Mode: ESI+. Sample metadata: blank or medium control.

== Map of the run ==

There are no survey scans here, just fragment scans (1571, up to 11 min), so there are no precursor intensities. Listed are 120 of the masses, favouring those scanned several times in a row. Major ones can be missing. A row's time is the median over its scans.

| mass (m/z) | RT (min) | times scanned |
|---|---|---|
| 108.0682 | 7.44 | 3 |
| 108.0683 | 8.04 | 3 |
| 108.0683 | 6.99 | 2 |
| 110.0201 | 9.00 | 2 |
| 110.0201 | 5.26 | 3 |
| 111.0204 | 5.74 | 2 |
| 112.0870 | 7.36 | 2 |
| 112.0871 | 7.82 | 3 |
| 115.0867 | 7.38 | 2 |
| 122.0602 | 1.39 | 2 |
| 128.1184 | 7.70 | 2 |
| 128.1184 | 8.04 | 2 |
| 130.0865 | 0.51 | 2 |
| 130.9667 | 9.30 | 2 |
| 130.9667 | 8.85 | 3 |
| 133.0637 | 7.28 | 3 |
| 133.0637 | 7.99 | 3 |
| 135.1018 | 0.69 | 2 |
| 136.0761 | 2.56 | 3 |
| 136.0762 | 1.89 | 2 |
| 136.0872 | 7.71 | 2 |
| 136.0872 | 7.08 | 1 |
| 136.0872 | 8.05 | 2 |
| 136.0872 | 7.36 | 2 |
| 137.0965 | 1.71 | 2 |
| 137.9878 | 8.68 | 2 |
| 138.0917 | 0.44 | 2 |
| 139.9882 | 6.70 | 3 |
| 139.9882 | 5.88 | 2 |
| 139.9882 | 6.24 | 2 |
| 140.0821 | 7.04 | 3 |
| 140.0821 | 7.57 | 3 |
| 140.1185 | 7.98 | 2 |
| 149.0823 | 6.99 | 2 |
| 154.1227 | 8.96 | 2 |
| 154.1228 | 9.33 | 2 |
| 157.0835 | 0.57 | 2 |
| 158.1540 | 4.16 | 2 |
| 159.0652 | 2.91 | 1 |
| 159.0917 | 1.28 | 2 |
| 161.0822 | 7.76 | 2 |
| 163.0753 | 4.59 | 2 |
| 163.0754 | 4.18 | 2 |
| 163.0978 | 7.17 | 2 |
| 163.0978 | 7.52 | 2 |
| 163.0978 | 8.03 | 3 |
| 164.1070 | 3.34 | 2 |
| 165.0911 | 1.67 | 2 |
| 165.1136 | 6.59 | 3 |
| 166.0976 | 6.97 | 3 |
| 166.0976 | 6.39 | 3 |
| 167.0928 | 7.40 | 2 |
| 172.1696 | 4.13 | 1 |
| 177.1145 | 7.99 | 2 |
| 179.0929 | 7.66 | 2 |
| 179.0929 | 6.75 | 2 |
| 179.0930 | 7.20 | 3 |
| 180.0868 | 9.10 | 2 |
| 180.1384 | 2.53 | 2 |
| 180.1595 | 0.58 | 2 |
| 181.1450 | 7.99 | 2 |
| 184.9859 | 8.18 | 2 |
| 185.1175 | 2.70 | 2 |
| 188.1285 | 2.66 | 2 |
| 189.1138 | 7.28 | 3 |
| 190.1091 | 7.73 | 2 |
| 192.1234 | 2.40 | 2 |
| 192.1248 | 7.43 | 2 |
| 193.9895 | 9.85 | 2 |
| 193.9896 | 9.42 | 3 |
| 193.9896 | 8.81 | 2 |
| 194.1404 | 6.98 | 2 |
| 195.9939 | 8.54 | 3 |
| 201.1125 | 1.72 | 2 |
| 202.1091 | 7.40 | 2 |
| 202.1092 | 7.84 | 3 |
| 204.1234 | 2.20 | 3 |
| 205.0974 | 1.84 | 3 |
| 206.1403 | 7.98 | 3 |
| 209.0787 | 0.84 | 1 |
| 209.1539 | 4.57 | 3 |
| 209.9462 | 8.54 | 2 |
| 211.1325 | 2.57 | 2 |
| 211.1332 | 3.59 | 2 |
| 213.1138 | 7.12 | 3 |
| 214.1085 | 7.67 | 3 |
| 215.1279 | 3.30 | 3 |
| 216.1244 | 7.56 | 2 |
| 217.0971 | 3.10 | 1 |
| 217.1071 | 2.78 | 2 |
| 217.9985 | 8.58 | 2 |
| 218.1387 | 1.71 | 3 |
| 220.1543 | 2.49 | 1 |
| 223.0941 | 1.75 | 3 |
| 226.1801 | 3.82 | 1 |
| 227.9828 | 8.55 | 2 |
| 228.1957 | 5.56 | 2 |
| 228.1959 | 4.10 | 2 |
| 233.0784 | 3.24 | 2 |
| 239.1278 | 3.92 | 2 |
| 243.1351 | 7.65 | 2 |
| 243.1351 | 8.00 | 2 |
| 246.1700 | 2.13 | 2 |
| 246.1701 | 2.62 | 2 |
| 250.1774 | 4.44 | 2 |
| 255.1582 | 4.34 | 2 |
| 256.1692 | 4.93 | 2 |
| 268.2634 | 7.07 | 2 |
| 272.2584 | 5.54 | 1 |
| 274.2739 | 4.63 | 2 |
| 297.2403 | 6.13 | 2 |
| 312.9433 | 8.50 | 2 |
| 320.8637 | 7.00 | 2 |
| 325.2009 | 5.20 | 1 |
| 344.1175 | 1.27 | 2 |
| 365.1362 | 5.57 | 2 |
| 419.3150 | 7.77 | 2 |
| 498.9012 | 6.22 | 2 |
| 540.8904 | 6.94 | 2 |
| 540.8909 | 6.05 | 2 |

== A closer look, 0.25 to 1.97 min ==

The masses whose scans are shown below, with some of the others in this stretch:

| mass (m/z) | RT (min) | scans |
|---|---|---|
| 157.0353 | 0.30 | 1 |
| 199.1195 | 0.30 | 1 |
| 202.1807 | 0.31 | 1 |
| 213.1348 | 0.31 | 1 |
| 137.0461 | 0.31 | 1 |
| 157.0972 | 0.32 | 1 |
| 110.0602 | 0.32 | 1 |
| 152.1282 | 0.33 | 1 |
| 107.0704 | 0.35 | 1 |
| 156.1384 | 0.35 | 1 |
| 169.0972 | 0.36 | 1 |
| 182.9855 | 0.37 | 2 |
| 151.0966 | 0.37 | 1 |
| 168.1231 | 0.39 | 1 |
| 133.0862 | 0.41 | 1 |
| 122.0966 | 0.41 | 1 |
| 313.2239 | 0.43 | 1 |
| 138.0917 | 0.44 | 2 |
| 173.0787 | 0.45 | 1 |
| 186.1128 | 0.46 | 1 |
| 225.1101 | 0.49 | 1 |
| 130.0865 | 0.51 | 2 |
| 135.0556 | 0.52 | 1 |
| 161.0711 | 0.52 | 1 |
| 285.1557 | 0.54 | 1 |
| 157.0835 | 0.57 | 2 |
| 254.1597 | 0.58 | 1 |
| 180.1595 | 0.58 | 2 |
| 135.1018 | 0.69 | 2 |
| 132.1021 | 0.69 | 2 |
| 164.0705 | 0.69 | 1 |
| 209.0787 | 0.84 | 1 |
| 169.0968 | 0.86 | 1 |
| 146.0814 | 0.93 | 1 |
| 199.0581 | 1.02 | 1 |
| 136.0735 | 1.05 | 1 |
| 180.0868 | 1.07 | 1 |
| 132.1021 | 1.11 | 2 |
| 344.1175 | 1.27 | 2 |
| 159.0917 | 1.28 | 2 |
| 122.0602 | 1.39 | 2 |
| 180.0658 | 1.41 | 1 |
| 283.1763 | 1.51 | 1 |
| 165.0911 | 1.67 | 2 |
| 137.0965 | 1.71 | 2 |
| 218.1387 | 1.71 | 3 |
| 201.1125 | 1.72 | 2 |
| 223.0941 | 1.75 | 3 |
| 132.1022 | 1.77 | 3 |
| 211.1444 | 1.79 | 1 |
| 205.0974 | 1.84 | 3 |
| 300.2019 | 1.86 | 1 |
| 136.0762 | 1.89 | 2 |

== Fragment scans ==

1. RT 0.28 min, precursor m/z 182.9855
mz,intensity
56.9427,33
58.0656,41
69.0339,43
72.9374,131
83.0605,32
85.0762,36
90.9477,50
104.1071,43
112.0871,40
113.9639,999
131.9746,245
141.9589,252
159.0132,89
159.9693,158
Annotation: Likely inorganic or metal-containing ion. (p = 0.80)

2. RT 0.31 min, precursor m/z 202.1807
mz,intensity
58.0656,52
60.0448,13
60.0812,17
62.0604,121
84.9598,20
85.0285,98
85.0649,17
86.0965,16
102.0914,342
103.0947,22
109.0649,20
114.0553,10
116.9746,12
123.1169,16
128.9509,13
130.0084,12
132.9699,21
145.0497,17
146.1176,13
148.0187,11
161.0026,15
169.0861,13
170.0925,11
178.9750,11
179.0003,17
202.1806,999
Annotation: [M+H]+ of C11H23NO2; a weak lead is 4-Hydroxy-1-(2-hydroxyethyl)-2,2,6,6-tetramethylpiperidine, CC1(C)CC(O)CC(C)(C)N1CCO or something close to it. (p = 0.59).
Candidates for C11H23NO2 [M+H]+, with the chance of each:
  4-Hydroxy-1-(2-hydroxyethyl)-2,2,6,6-tetramethylpiperidine, CC1(C)CC(O)CC(C)(C)N1CCO 40%
  1-(2-hydroxyethyl)-2,2,5,5-tetramethylpiperidin-4-ol, CC1(C)CN(CCO)C(C)(C)CC1O 9%
  1-hydroxy-2,2,6-trimethyl-6-propylpiperidin-4-ol, CCCC1(C)CC(O)CC(C)(C)N1O 4%
  1-(2-hydroxyethyl)-2,2,5,6-tetramethylpiperidin-4-ol, CC1C(O)CC(C)(C)N(CCO)C1C 3%
  1-(2-hydroxyethyl)-2,2,6,6-tetramethylpiperidin-3-ol, CC1(C)CCC(O)C(C)(C)N1CCO 3%
  other 41%
Peak formulas, by exact mass:
  58.0656: C3H8N+ loss of C8H16O2
  60.0812: C3H10N+ loss of C8H14O2
  62.0604: C2H8NO+ loss of C9H16O
  85.0285: C4H5O2+
  85.0649: C5H9O+ loss of C6H15NO
  86.0965: C5H12N+ loss of C6H12O2
  102.0914: C5H12NO+ loss of C6H12O
  109.0649: C7H9O+
  123.1169: C9H15+
  202.1806: C11H24NO2+ precursor

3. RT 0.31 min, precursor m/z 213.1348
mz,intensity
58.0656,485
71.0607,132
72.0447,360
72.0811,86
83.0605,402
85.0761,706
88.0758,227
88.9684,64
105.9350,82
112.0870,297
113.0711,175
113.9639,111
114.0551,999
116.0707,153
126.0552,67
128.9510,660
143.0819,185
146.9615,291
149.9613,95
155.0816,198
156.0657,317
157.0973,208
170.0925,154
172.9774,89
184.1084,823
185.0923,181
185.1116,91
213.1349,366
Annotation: Likely formula C9H16N4O2 ([M+H]+, ion C9H17N4O2+). (p = 0.90).
Peak formulas, by exact mass:
  58.0656: C3H8N+ loss of C6H9N3O2
  71.0607: C3H7N2+ loss of C6H10N2O2
  72.0447: C3H6NO+ loss of C6H11N3O
  72.0811: C4H10N+ loss of C5H7N3O2
  83.0605: C4H7N2+ loss of C5H10N2O2
  85.0761: C4H9N2+ loss of C5H8N2O2
  88.0758: C4H10NO+ loss of C5H7N3O
  112.0870: C5H10N3+ loss of C4H7NO2
  113.0711: C5H9N2O+ loss of C4H8N2O
  114.0551: C5H8NO2+ loss of C4H9N3
  116.0707: C5H10NO2+ loss of C4H7N3
  126.0552: C6H8NO2+ loss of C3H9N3
  143.0819: C6H11N2O2+ loss of C3H6N2
  155.0816: C7H11N2O2+ loss of C2H6N2
  157.0973: C7H13N2O2+ loss of C2H4N2
  170.0925: C7H12N3O2+ loss of C2H5N
  184.1084: C8H14N3O2+ loss of CH3N
  213.1349: C9H17N4O2+ precursor

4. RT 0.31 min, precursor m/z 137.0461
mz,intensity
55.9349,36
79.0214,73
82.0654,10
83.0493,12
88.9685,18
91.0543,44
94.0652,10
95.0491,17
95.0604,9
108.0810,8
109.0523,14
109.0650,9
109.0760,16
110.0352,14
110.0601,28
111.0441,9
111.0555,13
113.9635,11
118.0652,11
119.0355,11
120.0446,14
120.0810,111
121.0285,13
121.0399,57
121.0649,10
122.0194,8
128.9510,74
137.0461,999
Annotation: Ion formula C5H5N4O+; adduct and structure open. A better scan would help confirm this.

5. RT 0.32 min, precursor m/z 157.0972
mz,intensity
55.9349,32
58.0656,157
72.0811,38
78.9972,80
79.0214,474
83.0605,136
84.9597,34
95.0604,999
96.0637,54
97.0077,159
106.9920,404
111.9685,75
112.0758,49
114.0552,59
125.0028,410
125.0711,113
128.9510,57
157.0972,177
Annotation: Likely formula C7H12N2O2 ([M+H]+, ion C7H13N2O2+).

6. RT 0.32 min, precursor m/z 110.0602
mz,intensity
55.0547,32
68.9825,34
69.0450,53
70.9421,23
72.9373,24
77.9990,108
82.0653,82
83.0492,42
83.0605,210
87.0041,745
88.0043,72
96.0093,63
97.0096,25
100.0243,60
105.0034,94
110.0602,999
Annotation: Ion formula probably C6H8NO+. A better scan would help confirm this. Some main peaks are unassigned, so the spectrum may be mixed.

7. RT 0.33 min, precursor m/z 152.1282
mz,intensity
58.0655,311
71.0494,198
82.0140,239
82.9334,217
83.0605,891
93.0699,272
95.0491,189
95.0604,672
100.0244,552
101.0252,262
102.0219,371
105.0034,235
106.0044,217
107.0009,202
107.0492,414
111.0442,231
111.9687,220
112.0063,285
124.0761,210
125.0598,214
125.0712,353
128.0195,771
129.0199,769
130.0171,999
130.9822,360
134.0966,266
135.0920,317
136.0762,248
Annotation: Ion formula probably C6H18NO3+. The call may need more than this one scan. Some main peaks are unassigned, so the spectrum may be mixed.

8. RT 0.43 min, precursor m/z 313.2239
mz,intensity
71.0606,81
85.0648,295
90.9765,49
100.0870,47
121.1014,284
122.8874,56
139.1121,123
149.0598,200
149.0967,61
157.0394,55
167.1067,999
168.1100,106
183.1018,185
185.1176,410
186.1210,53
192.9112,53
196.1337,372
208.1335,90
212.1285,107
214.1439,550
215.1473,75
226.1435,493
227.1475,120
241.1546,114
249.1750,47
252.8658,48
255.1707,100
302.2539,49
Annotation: Small ions: 149.0967 C10H13O+, 139.1121 C9H15O+, 121.1014 C9H13+, 71.0606 C3H7N2+. Ranked ion formulas (unconfirmed): C15H29N4O3+, score 0.29.

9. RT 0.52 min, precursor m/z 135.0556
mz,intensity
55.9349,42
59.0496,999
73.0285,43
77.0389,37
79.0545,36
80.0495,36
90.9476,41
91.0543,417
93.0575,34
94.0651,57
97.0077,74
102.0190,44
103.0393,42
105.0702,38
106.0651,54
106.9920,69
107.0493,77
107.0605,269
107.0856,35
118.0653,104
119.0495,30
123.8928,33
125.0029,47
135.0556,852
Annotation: Likely formula C7H6N2O ([M+H]+, ion C7H7N2O+).

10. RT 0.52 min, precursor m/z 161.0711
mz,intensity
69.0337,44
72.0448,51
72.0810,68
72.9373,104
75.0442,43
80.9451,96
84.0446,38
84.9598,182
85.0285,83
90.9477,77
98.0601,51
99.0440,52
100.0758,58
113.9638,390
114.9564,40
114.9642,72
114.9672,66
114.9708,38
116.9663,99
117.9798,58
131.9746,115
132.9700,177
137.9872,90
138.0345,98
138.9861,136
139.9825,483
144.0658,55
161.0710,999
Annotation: Small ions: 69.0337 C4H5O+.

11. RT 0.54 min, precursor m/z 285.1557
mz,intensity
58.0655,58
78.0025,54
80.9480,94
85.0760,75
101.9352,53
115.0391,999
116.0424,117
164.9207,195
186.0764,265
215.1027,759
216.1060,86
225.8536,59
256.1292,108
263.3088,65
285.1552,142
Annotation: Small ions: 85.0760 C4H9N2+, 58.0655 C3H8N+. Ranked ion formulas (unconfirmed): C12H21N4O4+, score 0.45.

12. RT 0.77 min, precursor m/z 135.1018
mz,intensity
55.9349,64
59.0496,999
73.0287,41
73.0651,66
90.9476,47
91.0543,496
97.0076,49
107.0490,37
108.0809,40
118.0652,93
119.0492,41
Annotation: Likely formula C6H14O3 ([M+H]+, ion C6H15O3+). (p = 0.96). Class: Organooxygen compounds.
Candidates for C6H14O3 [M+H]+, with the chance of each:
  Diglyme, COCCOCCOC 44%
  poly(propylene glycol) macromolecule, CC(O)COC(C)CO 4%
  other 52%
Peak formulas, by exact mass:
  59.0496: C3H7O+ loss of C3H8O2
  73.0287: C3H5O2+
  73.0651: C4H9O+ loss of C2H6O2

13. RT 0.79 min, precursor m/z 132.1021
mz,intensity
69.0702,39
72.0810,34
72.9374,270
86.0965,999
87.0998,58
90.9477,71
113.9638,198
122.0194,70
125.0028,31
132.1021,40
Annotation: Likely formula C6H13NO2 ([M+H]+, ion C6H14NO2+). (p = 0.99). Class: Carboxylic acids and derivatives.
Candidates for C6H13NO2 [M+H]+, with the chance of each:
  Leucine, CC(C)CC(N)C(=O)O 23%
  Isoleucine, CCC(C)C(N)C(=O)O 12%
  Norleucine, CCCCC(N)C(=O)O 5%
  other 60%
Peak formulas, by exact mass:
  86.0965: C5H12N+ loss of CH2O2
  132.1021: C6H14NO2+ precursor

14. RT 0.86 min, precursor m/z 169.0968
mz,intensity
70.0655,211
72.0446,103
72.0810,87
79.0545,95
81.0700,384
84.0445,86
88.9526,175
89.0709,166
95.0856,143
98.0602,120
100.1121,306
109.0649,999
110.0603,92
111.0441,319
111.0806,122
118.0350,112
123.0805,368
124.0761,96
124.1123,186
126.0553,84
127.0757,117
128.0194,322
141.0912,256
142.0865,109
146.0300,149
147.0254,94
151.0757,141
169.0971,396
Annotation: Likely formula C8H12N2O2 ([M+H]+, ion C8H13N2O2+). (p = 0.73).
Peak formulas, by exact mass:
  70.0655: C4H8N+ loss of C4H5NO2
  72.0446: C3H6NO+ loss of C5H7NO
  72.0810: C4H10N+ loss of C4H3NO2
  79.0545: C6H7+ loss of C2H6N2O2
  81.0700: C6H9+ loss of C2H4N2O2
  84.0445: C4H6NO+ loss of C4H7NO
  89.0709: C3H9N2O+ loss of C5H4O
  95.0856: C7H11+ loss of CH2N2O2
  98.0602: C5H8NO+ loss of C3H5NO
  109.0649: C7H9O+ loss of CH4N2O
  110.0603: C6H8NO+ loss of C2H5NO
  111.0441: C6H7O2+ loss of C2H6N2
  111.0806: C7H11O+ loss of CH2N2O
  124.0761: C7H10NO+ loss of CH3NO
  126.0553: C6H8NO2+ loss of C2H5N
  127.0757: C7H11O2+ loss of CH2N2
  142.0865: C7H12NO2+ loss of HCN
  169.0971: C8H13N2O2+ precursor

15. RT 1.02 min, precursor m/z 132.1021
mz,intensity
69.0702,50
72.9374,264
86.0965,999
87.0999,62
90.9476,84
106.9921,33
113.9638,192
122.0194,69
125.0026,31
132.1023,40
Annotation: Likely formula C6H13NO2 ([M+H]+, ion C6H14NO2+). (p = 0.99). Class: Carboxylic acids and derivatives.
Candidates for C6H13NO2 [M+H]+, with the chance of each:
  Leucine, CC(C)CC(N)C(=O)O 23%
  Isoleucine, CCC(C)C(N)C(=O)O 12%
  Norleucine, CCCCC(N)C(=O)O 5%
  other 60%
Peak formulas, by exact mass:
  69.0702: C5H9+ loss of CH5NO2
  86.0965: C5H12N+ loss of CH2O2
  132.1023: C6H14NO2+ precursor

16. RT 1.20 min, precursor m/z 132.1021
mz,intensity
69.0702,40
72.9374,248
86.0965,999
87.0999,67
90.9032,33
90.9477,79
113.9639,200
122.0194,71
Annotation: Likely formula C6H13NO2 ([M+H]+, ion C6H14NO2+). (p = 0.99). Class: Carboxylic acids and derivatives.
Candidates for C6H13NO2 [M+H]+, with the chance of each:
  Leucine, CC(C)CC(N)C(=O)O 23%
  Isoleucine, CCC(C)C(N)C(=O)O 12%
  Norleucine, CCCCC(N)C(=O)O 5%
  other 60%
Peak formulas, by exact mass:
  86.0965: C5H12N+ loss of CH2O2

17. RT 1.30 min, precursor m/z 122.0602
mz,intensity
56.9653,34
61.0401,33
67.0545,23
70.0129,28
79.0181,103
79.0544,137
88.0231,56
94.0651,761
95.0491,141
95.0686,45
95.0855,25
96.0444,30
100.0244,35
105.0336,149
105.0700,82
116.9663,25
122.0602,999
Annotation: Ion formula C7H8NO+; adduct and structure open. (p = 1.00).
Candidates, with the chance of each:
  Benzamide, NC(=O)c1ccccc1 as [M+H]+ 15%
  Gabaculine, NC1C=CC=C(C(=O)O)C1 as [M+H-H2O]+ 7%
  NC=C1C=CC=CC1=O as [M+H]+ 3%
  6-aminocyclohexa-1,3-diene-1-carboxylic acid, NC1CC=CC=C1C(=O)O as [M+H-H2O]+ 3%
  other 72%
Peak formulas, by exact mass:
  79.0181: C5H3O+ loss of C2H5N
  79.0544: C6H7+ loss of HNCO
  94.0651: C6H8N+ loss of CO
  95.0491: C6H7O+ loss of HCN
  105.0336: C7H5O+ loss of NH3
  122.0602: C7H8NO+ precursor

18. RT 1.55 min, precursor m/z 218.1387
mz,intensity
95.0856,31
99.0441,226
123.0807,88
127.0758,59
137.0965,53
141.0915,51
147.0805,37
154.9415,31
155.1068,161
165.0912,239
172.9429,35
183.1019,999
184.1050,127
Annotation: Ion formula C10H20NO4+; adduct and structure open. (p = 1.00).
Peak formulas, by exact mass:
  99.0441: C5H7O2+ loss of C5H13NO2
  123.0807: C8H11O+
  127.0758: C7H11O2+ loss of C3H9NO2
  137.0965: C9H13O+
  141.0915: C8H13O2+ loss of C2H7NO2
  155.1068: C9H15O2+ loss of CH5NO2
  165.0912: C10H13O2+ loss of 2 H2O + NH3
  183.1019: C10H15O3+ loss of H2O + NH3

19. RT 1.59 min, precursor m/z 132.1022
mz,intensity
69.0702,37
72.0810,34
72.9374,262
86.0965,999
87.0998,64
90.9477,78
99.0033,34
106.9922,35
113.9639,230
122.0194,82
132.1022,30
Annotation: Likely formula C6H13NO2 ([M+H]+, ion C6H14NO2+). (p = 0.99). Class: Carboxylic acids and derivatives.
Candidates for C6H13NO2 [M+H]+, with the chance of each:
  Leucine, CC(C)CC(N)C(=O)O 23%
  Isoleucine, CCC(C)C(N)C(=O)O 12%
  Norleucine, CCCCC(N)C(=O)O 5%
  other 60%
Peak formulas, by exact mass:
  86.0965: C5H12N+ loss of CH2O2
  132.1022: C6H14NO2+ precursor

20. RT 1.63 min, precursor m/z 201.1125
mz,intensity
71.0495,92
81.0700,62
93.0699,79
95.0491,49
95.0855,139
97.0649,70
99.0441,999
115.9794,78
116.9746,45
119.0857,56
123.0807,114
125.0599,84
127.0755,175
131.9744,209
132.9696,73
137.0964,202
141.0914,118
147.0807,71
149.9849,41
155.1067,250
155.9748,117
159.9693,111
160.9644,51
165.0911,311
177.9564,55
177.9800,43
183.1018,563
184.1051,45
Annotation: Ion formula C10H17O4+; adduct and structure open. (p = 1.00).
Peak formulas, by exact mass:
  71.0495: C4H7O+ loss of C6H10O3
  81.0700: C6H9+ loss of C4H8O4
  93.0699: C7H9+ loss of C3H8O4
  95.0491: C6H7O+ loss of C4H10O3
  95.0855: C7H11+ loss of C3H6O4
  97.0649: C6H9O+ loss of C4H8O3
  99.0441: C5H7O2+ loss of C5H10O2
  119.0857: C9H11+
  123.0807: C8H11O+ loss of C2H6O3
  125.0599: C7H9O2+ loss of C3H8O2
  127.0755: C7H11O2+ loss of C3H6O2
  137.0964: C9H13O+ loss of CH2O2 + H2O
  141.0914: C8H13O2+ loss of C2H4O2
  147.0807: C10H11O+ loss of 3 H2O
  155.1067: C9H15O2+ loss of CH2O2
  165.0911: C10H13O2+ loss of 2 H2O
  183.1018: C10H15O3+ loss of H2O

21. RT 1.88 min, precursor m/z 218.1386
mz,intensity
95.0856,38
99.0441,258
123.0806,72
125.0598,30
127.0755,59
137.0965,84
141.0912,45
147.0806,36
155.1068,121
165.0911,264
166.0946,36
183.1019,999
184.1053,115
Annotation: Likely formula C10H16O4 ([M+NH4]+, ion C10H20NO4+). (p = 0.99).
Candidates for C10H16O4 [M+NH4]+, with the chance of each:
  6,9-dioxo-decanoic acid, CC(=O)CCC(=O)CCCCC(=O)O 18%
  other 82%
Peak formulas, by exact mass:
  99.0441: C5H7O2+ loss of C5H13NO2
  123.0806: C8H11O+
  127.0755: C7H11O2+ loss of C3H9NO2
  137.0965: C9H13O+
  141.0912: C8H13O2+ loss of C2H7NO2
  155.1068: C9H15O2+ loss of CH5NO2
  165.0911: C10H13O2+ loss of 2 H2O + NH3
  183.1019: C10H15O3+ loss of H2O + NH3

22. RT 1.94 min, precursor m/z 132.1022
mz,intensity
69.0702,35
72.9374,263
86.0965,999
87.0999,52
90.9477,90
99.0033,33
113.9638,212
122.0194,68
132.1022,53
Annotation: Likely formula C6H13NO2 ([M+H]+, ion C6H14NO2+). (p = 0.99). Class: Carboxylic acids and derivatives.
Candidates for C6H13NO2 [M+H]+, with the chance of each:
  Leucine, CC(C)CC(N)C(=O)O 23%
  Isoleucine, CCC(C)C(N)C(=O)O 12%
  Norleucine, CCCCC(N)C(=O)O 5%
  other 60%
Peak formulas, by exact mass:
  86.0965: C5H12N+ loss of CH2O2
  132.1022: C6H14NO2+ precursor

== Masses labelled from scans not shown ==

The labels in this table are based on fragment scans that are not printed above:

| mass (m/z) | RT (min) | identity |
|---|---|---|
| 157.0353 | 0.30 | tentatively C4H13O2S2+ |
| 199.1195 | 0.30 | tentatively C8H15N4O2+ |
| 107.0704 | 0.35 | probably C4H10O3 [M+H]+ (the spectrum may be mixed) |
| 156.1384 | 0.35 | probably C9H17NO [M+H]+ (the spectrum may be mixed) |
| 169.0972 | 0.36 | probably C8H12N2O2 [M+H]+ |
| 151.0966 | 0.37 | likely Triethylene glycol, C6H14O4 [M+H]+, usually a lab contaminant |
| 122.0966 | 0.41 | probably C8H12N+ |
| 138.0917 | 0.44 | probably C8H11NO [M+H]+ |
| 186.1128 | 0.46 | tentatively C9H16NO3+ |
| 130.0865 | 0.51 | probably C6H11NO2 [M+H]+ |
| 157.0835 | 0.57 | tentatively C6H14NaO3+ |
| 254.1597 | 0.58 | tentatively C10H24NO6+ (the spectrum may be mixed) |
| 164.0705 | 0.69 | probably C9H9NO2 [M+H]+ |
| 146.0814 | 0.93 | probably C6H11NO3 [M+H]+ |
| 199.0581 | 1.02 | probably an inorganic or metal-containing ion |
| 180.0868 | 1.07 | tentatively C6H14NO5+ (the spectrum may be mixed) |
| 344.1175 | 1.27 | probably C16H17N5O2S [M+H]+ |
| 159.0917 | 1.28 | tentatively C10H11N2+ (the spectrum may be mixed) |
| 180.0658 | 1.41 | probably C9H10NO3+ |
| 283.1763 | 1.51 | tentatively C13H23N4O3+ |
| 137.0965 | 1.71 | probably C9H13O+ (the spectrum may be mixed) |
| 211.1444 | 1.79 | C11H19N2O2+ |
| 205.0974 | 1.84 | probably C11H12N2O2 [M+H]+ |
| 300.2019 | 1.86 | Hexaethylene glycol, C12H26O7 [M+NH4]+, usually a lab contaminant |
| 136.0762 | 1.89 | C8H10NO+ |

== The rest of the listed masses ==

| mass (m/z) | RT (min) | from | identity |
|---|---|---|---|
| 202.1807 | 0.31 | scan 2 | tentatively 4-Hydroxy-1-(2-hydroxyethyl)-2,2,6,6-tetramethylpiperidine or an isomer, C11H23NO2 [M+H]+, usually a lab contaminant |
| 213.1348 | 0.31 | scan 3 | probably C9H16N4O2 [M+H]+ |
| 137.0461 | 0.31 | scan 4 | probably C5H5N4O+ |
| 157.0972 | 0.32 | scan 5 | probably C7H12N2O2 [M+H]+ |
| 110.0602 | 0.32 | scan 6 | tentatively C6H8NO+ (the spectrum may be mixed) |
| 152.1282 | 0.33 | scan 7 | tentatively C6H18NO3+ (the spectrum may be mixed) |
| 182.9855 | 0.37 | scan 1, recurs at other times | probably an inorganic or metal-containing ion (perhaps background, or a peak's tail) |
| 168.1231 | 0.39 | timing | probably [M+NH4]+ of the molecule that gives 151.0966 (likely Triethylene glycol), usually a lab contaminant |
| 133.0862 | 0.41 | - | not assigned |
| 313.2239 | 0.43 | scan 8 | not assigned |
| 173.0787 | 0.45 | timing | probably [M+Na]+ of the molecule that gives 151.0966 (likely Triethylene glycol), usually a lab contaminant |
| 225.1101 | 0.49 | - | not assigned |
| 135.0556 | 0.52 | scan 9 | probably C7H6N2O [M+H]+ |
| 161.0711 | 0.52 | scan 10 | not assigned |
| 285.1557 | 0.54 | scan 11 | not assigned |
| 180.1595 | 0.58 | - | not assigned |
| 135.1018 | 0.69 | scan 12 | probably C6H14O3 [M+H]+ |
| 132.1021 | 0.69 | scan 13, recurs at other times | probably C6H13NO2 [M+H]+ (perhaps background, or a peak's tail) |
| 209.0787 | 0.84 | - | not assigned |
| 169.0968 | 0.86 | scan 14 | probably C8H12N2O2 [M+H]+ |
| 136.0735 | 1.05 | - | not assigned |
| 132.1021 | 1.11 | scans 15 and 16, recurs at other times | probably C6H13NO2 [M+H]+ (perhaps background, or a peak's tail) |
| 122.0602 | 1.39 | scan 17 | C7H8NO+ |
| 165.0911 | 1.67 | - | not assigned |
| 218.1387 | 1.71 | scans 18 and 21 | probably C10H16O4 [M+NH4]+ |
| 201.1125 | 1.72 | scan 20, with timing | probably [M+H]+ of the molecule that gives 218.1387 (C10H16O4) |
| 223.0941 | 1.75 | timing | probably [M+Na]+ of the molecule that gives 218.1387 (C10H16O4) |
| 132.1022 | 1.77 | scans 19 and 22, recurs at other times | probably C6H13NO2 [M+H]+ (perhaps background, or a peak's tail) |

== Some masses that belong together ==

- At 0.37 min, 3 masses probably come from one molecule, likely Triethylene glycol (C6H14O4), usually a lab contaminant: 151.0966 [M+H]+, 173.0787 [M+Na]+ and 168.1231 [M+NH4]+.
- At 1.71 min, 3 masses probably come from one molecule, C10H16O4: 218.1387 [M+NH4]+, 201.1125 [M+H]+ and 223.0941 [M+Na]+.